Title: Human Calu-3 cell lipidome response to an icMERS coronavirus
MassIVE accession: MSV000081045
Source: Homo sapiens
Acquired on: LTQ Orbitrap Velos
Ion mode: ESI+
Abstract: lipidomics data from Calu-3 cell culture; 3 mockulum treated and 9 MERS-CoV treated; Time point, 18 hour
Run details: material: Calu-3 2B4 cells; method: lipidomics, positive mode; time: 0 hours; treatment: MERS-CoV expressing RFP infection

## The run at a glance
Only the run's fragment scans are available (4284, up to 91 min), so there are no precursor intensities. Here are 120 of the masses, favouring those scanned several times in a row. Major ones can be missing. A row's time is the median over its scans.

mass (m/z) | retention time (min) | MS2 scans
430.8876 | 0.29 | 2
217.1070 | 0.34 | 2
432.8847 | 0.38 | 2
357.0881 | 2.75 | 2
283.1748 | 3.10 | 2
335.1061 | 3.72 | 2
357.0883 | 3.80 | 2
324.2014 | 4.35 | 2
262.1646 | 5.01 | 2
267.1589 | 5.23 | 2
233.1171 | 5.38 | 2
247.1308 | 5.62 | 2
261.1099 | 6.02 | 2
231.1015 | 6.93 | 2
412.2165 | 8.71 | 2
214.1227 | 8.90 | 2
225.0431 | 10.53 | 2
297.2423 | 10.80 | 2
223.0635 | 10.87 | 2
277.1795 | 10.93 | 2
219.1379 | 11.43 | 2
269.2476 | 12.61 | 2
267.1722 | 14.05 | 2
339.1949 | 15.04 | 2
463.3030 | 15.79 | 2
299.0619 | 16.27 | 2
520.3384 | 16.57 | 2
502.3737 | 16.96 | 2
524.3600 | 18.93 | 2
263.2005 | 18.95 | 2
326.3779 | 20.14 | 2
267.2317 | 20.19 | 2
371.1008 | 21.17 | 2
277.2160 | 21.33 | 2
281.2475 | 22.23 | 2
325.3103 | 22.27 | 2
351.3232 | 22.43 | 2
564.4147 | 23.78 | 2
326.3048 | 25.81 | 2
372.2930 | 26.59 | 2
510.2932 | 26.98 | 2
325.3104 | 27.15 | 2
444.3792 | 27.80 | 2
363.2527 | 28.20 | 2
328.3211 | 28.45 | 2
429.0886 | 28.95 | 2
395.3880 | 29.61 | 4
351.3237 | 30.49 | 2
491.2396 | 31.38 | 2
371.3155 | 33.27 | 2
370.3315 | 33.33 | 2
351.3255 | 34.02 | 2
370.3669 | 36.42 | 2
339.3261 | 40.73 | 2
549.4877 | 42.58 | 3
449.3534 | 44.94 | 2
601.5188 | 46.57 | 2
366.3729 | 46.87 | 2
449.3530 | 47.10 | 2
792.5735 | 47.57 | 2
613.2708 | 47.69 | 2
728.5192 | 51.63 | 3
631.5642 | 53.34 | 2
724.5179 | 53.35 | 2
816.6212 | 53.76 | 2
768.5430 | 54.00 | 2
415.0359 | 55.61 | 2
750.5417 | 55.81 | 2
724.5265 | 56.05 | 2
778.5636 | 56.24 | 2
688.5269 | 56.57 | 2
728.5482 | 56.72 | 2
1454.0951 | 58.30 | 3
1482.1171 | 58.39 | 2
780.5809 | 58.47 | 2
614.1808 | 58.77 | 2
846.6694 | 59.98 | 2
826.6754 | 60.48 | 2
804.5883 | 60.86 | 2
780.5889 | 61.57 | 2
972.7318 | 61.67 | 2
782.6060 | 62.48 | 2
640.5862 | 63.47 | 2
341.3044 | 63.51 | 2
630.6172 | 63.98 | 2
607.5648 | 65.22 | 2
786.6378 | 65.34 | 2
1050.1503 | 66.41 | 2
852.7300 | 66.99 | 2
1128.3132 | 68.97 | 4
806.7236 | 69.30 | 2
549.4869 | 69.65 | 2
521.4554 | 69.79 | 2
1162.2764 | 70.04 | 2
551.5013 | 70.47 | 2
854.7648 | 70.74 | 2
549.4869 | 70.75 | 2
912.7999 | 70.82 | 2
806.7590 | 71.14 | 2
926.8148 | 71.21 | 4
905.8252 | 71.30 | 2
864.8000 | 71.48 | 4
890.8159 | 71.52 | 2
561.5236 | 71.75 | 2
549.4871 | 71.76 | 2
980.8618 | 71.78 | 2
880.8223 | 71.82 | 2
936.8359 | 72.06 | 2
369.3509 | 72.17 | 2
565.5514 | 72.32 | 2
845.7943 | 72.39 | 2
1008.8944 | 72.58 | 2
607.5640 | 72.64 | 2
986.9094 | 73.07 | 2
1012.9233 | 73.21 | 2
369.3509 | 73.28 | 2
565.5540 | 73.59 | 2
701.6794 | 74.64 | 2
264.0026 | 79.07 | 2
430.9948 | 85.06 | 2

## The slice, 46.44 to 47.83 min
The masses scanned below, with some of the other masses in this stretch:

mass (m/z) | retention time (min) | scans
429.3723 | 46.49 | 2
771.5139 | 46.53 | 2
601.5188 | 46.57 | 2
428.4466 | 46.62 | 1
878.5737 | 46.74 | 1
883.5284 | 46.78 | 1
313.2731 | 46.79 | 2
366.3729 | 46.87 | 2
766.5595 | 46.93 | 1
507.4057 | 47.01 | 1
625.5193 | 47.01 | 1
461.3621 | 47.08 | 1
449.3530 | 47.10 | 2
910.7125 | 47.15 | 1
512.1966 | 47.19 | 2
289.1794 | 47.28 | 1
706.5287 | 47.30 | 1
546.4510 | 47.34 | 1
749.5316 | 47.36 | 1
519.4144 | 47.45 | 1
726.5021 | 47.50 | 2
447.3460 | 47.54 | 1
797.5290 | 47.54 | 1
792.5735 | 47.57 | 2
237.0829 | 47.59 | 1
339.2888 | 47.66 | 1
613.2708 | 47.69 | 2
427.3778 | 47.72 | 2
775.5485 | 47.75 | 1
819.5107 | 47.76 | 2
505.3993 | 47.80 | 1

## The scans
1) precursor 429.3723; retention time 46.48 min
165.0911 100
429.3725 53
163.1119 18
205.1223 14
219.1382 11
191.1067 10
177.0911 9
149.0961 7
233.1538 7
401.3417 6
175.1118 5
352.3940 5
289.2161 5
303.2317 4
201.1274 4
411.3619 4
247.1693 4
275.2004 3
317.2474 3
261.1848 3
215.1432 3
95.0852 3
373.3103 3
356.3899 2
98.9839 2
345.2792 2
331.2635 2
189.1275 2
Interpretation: The ion is C29H49O2+. Estimated probability 0.98. Likely class: Prenol lipids.
Peak formulas, by exact mass:
- 149.0961 = C10H13O+
- 163.1119 = C11H15O+
- 165.0911 = C10H13O2+
- 175.1118 = C12H15O+
- 177.0911 = C11H13O2+
- 191.1067 = C12H15O2+
- 205.1223 = C13H17O2+
- 219.1382 = C14H19O2+
- 233.1538 = C15H21O2+
- 289.2161 = C19H29O2+
- 303.2317 = C20H31O2+
- 401.3417 = C27H45O2+ (loss of C2H4)
- 429.3725 = precursor

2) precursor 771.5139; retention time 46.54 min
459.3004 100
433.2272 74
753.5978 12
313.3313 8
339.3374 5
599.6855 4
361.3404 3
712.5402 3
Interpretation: Best ion formula, uncertain: C40H77NaO10P+. This scan alone may not settle the call. Some main peaks are unassigned, so the spectrum may be mixed.

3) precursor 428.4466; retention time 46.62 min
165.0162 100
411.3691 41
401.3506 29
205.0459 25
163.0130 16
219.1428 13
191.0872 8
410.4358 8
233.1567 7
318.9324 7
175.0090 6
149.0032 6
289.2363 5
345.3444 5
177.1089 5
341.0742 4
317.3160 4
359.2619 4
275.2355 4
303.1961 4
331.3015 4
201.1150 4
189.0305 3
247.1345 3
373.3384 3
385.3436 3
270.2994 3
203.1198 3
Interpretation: Best ion formula, uncertain: C27H58NO2+. This scan alone may not settle the call. Some main peaks are unassigned, so the spectrum may be mixed.

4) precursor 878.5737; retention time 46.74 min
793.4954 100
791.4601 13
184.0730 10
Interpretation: Best ion formula, uncertain: C45H85NO13P+. Another ion of the same compound would help confirm this.

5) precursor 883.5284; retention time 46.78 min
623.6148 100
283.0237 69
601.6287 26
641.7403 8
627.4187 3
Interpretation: Likely formula C45H81O13P ([M+Na]+, ion C45H81NaO13P+). Estimated probability 0.87. Likely class: Glycerophospholipids. This scan alone may not settle the call.

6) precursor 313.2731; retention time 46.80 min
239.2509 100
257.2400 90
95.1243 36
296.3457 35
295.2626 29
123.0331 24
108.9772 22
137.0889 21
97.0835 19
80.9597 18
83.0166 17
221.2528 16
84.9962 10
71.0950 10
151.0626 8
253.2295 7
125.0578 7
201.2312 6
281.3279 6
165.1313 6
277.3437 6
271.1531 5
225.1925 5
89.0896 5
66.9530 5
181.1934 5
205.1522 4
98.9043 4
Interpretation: The ion is C19H37O3+. This scan alone may not settle the call.

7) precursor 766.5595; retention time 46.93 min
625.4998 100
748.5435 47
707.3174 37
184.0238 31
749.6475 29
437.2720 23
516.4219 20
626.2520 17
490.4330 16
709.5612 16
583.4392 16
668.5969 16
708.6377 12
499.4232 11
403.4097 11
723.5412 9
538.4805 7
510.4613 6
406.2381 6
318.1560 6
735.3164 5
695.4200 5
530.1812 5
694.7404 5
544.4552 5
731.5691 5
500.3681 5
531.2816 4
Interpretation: Best ion formula, uncertain: C40H81NO10P+. This scan alone may not settle the call.

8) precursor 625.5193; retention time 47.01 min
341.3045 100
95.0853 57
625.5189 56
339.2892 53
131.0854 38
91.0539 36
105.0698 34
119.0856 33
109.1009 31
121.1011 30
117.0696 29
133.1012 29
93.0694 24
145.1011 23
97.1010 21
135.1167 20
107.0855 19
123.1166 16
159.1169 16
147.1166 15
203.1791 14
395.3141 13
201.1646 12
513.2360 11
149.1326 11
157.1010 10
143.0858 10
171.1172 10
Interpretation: Best ion formula, uncertain: C41H69O4+.
Peak formulas, by exact mass:
- 91.0539 = C7H7+
- 93.0694 = C7H9+
- 95.0853 = C7H11+
- 97.1010 = C7H13+
- 105.0698 = C8H9+
- 107.0855 = C8H11+
- 109.1009 = C8H13+
- 117.0696 = C9H9+
- 119.0856 = C9H11+
- 121.1011 = C9H13+
- 123.1166 = C9H15+
- 131.0854 = C10H11+
- 133.1012 = C10H13+
- 135.1167 = C10H15+
- 143.0858 = C11H11+
- 145.1011 = C11H13+
- 147.1166 = C11H15+
- 149.1326 = C11H17+
- 157.1010 = C12H13+
- 159.1169 = C12H15+
- 171.1172 = C13H15+
- 201.1646 = C15H21+
- 203.1791 = C15H23+
- 339.2892 = C21H39O3+
- 341.3045 = C21H41O3+
- 395.3141 = C24H43O4+
- 625.5189 = precursor

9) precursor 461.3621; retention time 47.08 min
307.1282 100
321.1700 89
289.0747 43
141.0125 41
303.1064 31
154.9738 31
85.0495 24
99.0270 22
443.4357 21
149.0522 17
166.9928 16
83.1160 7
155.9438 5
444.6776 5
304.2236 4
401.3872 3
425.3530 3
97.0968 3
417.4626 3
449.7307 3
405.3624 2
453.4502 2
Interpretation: The ion is C29H49O4+. This scan alone may not settle the call. Some main peaks are unassigned, so the spectrum may be mixed.

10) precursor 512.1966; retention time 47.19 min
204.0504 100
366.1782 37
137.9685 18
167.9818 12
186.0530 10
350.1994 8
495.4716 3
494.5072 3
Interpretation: [M+H-H2O]+ of C20H35NO15; a weak lead is globo-H, CC(=O)NC1C(O)OC(CO)C(O)C1OC1OC(CO)C(O)C(O)C1OC1OC(C)C(O)C(O)C1O or something close to it. This scan alone may not settle the call. Estimated probability 0.52.
Peak formulas, by exact mass:
- 204.0504 = C7H10NO6+
Ranked candidates for C20H35NO15 [M+H-H2O]+:
- globo-H, CC(=O)NC1C(O)OC(CO)C(O)C1OC1OC(CO)C(O)C(O)C1OC1OC(C)C(O)C(O)C1O 0.28
- Glycan Le-X Trisaccharide, CC(=O)NC1C(O)OC(CO)C(OC2OC(CO)C(O)C(O)C2O)C1OC1OC(C)C(O)C(O)C1O 0.07
- Glycan Le-A Trisaccharide, CC(=O)NC1C(O)OC(CO)C(OC2OC(C)C(O)C(O)C2O)C1OC1OC(CO)C(O)C(O)C1O 0.05
- none of these 0.60

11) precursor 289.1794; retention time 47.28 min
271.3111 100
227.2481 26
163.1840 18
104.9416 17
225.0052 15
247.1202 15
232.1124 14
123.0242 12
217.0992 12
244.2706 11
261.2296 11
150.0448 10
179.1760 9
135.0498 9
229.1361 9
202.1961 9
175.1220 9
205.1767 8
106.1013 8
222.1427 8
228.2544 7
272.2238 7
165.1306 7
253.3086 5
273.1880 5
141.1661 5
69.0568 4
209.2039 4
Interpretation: Best ion formula, uncertain: C18H25O3+. This scan alone may not settle the call. Some main peaks are unassigned, so the spectrum may be mixed.

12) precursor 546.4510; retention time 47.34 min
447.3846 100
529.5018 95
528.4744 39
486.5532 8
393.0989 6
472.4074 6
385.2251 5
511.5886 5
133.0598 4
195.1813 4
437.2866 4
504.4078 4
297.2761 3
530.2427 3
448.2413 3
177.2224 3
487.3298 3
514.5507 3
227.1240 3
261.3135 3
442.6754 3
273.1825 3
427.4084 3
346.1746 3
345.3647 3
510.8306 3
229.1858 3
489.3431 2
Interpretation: Best ion formula, uncertain: C34H60NO4+.

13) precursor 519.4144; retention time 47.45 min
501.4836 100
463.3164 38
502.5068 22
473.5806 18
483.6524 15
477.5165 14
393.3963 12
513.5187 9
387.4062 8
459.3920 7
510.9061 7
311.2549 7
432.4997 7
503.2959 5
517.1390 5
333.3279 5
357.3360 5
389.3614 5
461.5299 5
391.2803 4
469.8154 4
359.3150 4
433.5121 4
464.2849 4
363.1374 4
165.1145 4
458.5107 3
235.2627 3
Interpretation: Best ion formula, uncertain: C31H55N2O4+. This scan alone may not settle the call. Some main peaks are unassigned, so the spectrum may be mixed.

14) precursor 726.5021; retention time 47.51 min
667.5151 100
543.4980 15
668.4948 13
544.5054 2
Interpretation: Best ion formula, uncertain: C38H74NNaO8P+. This scan alone may not settle the call.

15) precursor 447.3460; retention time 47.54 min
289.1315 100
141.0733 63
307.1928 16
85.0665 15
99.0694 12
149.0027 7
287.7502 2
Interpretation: Best ion formula, uncertain: C28H47O4+. Some main peaks are unassigned, so the spectrum may be mixed.

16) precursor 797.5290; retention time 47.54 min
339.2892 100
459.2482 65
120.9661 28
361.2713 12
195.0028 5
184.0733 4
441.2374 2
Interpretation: Best ion formula, uncertain: C42H79NaO10P+.
Peak formulas, by exact mass:
- 195.0028 = C3H9NaO6P+
- 339.2892 = C21H39O3+
- 361.2713 = C21H38NaO3+
- 459.2482 = C21H41NaO7P+

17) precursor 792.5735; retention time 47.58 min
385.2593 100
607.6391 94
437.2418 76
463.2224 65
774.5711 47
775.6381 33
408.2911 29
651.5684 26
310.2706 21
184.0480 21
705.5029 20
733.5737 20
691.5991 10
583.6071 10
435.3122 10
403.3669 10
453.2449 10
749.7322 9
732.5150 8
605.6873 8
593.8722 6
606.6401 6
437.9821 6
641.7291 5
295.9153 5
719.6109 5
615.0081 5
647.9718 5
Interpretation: Best ion formula, uncertain: C42H83NO10P+.

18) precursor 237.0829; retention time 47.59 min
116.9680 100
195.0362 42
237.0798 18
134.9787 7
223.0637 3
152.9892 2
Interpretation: Reads as inorganic or metal-containing ion. Estimated probability 0.93.

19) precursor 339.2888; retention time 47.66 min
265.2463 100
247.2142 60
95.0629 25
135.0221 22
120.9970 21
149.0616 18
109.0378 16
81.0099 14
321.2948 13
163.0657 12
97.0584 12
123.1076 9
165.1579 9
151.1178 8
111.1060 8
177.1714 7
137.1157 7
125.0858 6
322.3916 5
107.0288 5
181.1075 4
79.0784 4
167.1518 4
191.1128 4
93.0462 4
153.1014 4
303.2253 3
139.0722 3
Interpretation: Best ion formula, uncertain: C21H39O3+. This scan alone may not settle the call.

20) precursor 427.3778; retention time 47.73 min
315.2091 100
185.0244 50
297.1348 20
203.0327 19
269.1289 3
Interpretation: The ion is C26H51O4+. This scan alone may not settle the call. Some main peaks are unassigned, so the spectrum may be mixed.

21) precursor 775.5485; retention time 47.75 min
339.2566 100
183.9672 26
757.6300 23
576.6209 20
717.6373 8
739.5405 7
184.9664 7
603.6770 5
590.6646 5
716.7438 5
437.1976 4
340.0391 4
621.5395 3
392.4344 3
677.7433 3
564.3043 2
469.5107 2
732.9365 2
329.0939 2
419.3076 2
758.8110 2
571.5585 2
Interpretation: Best ion formula, uncertain: C42H80O10P+. This scan alone may not settle the call. Some main peaks are unassigned, so the spectrum may be mixed.

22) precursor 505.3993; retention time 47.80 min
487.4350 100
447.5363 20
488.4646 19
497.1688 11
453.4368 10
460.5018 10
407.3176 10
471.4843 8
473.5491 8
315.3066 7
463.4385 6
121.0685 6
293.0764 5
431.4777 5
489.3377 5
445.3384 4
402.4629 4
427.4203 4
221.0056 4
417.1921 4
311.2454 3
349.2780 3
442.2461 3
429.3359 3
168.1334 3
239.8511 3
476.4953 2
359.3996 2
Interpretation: Best ion formula, uncertain: C30H53N2O4+. This scan alone may not settle the call. Some main peaks are unassigned, so the spectrum may be mixed.

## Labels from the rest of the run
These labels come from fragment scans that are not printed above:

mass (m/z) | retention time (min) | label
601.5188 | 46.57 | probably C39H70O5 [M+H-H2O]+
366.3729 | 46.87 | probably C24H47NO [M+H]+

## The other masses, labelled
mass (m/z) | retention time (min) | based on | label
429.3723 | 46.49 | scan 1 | C29H49O2+
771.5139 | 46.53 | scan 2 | tentatively C40H77NaO10P+ (the spectrum may be mixed)
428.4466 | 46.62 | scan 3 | tentatively C27H58NO2+ (the spectrum may be mixed)
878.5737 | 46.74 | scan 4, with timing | probably [M+NH4]+ of the molecule that gives 883.5284 (C45H81O13P)
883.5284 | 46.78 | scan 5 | probably C45H81O13P [M+Na]+
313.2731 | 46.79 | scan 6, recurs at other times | probably C19H37O3+ (perhaps background, or a peak's tail)
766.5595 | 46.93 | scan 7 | tentatively C40H81NO10P+
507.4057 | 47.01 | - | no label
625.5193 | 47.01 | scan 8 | tentatively C41H69O4+
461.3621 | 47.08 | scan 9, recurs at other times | probably C29H49O4+ (the spectrum may be mixed) (perhaps background, or a peak's tail)
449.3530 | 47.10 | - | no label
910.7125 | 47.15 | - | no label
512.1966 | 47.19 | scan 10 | tentatively globo-H or an isomer, C20H35NO15 [M+H-H2O]+
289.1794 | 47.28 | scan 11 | tentatively C18H25O3+ (the spectrum may be mixed)
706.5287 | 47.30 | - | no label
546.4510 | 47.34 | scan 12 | tentatively C34H60NO4+
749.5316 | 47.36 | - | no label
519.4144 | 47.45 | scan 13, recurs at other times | tentatively C31H55N2O4+ (the spectrum may be mixed) (perhaps background, or a peak's tail)
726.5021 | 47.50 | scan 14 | tentatively C38H74NNaO8P+
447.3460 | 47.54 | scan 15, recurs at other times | tentatively C28H47O4+ (the spectrum may be mixed) (perhaps background, or a peak's tail)
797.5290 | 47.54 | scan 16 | tentatively C42H79NaO10P+
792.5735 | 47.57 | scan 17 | tentatively C42H83NO10P+
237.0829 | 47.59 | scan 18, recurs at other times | probably an inorganic or metal-containing ion (perhaps background, or a peak's tail)
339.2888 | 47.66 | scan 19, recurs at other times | tentatively C21H39O3+ (perhaps background, or a peak's tail)
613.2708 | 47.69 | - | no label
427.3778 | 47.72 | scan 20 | probably C26H51O4+ (the spectrum may be mixed)
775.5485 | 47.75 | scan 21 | tentatively C42H80O10P+ (the spectrum may be mixed)
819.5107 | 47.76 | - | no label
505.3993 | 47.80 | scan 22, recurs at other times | tentatively C30H53N2O4+ (the spectrum may be mixed) (perhaps background, or a peak's tail)

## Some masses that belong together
- At 46.78 min, 2 masses probably come from one molecule, C45H81O13P: 883.5284 [M+Na]+ and 878.5737 [M+NH4]+.